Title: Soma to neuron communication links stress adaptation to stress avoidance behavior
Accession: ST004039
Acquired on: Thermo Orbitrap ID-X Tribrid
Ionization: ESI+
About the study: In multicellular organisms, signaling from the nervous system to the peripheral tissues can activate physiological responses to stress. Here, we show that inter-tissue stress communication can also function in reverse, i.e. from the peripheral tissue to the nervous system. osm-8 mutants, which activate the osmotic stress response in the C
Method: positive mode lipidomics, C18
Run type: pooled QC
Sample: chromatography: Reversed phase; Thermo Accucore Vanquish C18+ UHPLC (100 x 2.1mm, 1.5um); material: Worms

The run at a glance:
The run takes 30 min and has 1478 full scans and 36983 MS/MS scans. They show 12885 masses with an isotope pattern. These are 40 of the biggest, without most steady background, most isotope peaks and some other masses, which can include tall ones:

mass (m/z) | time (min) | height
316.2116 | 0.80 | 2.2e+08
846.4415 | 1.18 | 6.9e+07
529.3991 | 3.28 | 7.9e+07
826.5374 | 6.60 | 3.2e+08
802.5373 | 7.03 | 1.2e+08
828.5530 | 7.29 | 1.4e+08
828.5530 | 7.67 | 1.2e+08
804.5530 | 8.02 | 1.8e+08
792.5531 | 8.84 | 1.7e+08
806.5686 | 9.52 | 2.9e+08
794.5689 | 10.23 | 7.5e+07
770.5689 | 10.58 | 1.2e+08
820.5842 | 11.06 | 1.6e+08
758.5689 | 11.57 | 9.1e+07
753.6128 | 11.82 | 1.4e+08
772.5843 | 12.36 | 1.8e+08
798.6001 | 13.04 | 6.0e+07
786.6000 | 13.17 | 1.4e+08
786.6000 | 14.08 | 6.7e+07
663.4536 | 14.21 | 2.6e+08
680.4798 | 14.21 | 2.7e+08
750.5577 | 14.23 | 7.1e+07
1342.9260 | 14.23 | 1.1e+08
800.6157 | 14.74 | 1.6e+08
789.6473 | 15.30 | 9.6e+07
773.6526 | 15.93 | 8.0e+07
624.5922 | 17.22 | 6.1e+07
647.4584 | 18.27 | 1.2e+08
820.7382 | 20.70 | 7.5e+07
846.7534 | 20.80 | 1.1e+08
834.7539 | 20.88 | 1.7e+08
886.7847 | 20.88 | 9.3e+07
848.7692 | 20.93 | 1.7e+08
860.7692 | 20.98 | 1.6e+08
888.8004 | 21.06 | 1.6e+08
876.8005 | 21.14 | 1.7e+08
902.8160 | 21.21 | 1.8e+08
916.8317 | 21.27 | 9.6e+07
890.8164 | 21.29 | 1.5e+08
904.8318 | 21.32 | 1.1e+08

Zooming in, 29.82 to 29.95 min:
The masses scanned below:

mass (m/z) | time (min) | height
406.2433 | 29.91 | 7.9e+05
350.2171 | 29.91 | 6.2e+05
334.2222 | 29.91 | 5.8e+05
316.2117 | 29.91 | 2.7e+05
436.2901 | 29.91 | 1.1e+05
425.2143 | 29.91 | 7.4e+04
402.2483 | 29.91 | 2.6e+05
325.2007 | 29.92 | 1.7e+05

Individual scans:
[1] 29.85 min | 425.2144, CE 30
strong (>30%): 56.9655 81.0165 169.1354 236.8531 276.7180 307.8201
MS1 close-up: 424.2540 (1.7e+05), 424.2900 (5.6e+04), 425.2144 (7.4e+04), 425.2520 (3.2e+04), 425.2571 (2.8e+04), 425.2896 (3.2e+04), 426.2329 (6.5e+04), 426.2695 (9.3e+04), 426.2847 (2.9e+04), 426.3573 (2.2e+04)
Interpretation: Ion formula probably C20H34NaO8+. Another ion of the same compound would help confirm this. Some main peaks are unassigned, so the spectrum may be mixed. The spectrum may be mixed.

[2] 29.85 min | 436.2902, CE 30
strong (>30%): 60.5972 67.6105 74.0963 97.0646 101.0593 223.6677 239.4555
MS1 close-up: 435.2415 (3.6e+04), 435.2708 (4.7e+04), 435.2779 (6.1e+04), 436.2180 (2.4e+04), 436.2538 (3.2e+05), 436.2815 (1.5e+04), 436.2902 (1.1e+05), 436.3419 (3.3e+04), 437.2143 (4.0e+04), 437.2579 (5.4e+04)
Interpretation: Ion formula probably C21H42NO8+. Another ion of the same compound would help confirm this. (p = 0.83) The spectrum may be mixed.
Fragment ions:
101.0593 C5H9O2+
97.0646 C6H9O+
74.0963 C4H12N+

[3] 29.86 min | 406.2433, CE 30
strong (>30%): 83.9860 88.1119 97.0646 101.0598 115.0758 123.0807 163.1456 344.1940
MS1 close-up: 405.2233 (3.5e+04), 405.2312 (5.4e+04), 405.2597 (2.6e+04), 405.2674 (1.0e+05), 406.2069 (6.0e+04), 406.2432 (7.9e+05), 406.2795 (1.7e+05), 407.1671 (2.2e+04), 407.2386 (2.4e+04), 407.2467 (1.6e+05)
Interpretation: Ion formula probably C19H36NO8+. This scan alone may not settle the call. (p = 0.75).
Fragment ions:
123.0807 C8H11O+
115.0758 C6H11O2+
101.0598 C5H9O2+
97.0646 C6H9O+

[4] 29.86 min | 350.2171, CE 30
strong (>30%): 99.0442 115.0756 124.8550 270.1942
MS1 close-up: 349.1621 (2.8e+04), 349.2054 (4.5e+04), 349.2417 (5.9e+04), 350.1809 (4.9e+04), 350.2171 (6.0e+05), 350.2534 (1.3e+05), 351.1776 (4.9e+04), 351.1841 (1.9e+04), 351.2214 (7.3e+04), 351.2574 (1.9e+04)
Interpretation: C16H32NO7+; most likely C16H28O7 as [M+NH4]+. No structure assigned. This scan alone may not settle the call. (p = 0.92).
Fragment ions:
115.0756 C6H11O2+
99.0442 C5H7O2+

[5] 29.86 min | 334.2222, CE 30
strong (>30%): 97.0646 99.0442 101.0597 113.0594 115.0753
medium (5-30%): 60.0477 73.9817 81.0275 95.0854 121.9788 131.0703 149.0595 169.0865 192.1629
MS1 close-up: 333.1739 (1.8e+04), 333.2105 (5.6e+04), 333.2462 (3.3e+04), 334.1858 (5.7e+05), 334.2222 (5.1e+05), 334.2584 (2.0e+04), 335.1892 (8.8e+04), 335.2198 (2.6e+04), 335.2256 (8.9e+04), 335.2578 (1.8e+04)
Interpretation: C16H32NO6+; most likely C16H28O6 as [M+NH4]+. No structure assigned. (p = 0.73) The spectrum may be mixed.
Fragment ions:
169.0865 C9H13O3+
149.0595 C9H9O2+
131.0703 C6H11O3+
115.0753 C6H11O2+
113.0594 C6H9O2+
101.0597 C5H9O2+
99.0442 C5H7O2+
97.0646 C6H9O+
95.0854 C7H11+

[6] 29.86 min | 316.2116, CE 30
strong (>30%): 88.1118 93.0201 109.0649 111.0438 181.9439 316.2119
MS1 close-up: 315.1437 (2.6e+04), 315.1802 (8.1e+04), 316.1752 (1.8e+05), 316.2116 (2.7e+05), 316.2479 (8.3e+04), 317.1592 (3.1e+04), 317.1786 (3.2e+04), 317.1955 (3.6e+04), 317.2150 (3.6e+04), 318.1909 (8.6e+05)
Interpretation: Ion formula probably C16H30NO5+. (p = 0.55) The spectrum may be mixed.
Fragment ions:
316.2119 C16H30NO5+ precursor
111.0438 C6H7O2+
109.0649 C7H9O+
93.0201 C5H3NO+•
88.1118 C5H14N+

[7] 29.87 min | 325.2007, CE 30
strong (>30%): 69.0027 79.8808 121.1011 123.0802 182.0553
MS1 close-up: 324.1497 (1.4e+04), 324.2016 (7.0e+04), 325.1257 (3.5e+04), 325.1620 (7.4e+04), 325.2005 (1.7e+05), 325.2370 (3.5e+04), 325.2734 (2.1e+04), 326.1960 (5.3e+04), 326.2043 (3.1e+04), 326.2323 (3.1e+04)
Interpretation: Ion formula C18H29O5+; adduct and structure open. This scan alone may not settle the call. Some main peaks are unassigned, so the spectrum may be mixed.

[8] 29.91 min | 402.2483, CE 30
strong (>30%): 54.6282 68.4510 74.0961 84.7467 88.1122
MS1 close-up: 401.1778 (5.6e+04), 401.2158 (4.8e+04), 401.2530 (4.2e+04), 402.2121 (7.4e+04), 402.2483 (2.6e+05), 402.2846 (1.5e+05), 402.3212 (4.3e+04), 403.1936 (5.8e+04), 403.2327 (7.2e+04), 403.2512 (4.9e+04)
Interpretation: Ion formula probably C20H36NO7+. This scan alone may not settle the call. (p = 0.82) The spectrum may be mixed.
Fragment ions:
88.1122 C5H14N+
74.0961 C4H12N+

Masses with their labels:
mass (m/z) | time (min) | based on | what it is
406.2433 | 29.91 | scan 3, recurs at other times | tentatively C19H36NO8+ (perhaps background, or a peak's tail)
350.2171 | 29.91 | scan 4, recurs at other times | probably C16H28O7 [M+NH4]+ (perhaps background, or a peak's tail)
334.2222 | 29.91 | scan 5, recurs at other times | probably C16H28O6 [M+NH4]+ (the spectrum may be mixed) (perhaps background, or a peak's tail)
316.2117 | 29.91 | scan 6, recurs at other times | tentatively C16H30NO5+ (the spectrum may be mixed) (perhaps background, or a peak's tail)
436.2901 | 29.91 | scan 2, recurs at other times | tentatively C21H42NO8+ (the spectrum may be mixed) (perhaps background, or a peak's tail)
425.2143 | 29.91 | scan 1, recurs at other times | tentatively C20H34NaO8+ (the spectrum may be mixed) (perhaps background, or a peak's tail)
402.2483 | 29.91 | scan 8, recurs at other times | tentatively C20H36NO7+ (the spectrum may be mixed) (perhaps background, or a peak's tail)
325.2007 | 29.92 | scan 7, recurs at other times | probably C18H29O5+ (the spectrum may be mixed) (perhaps background, or a peak's tail)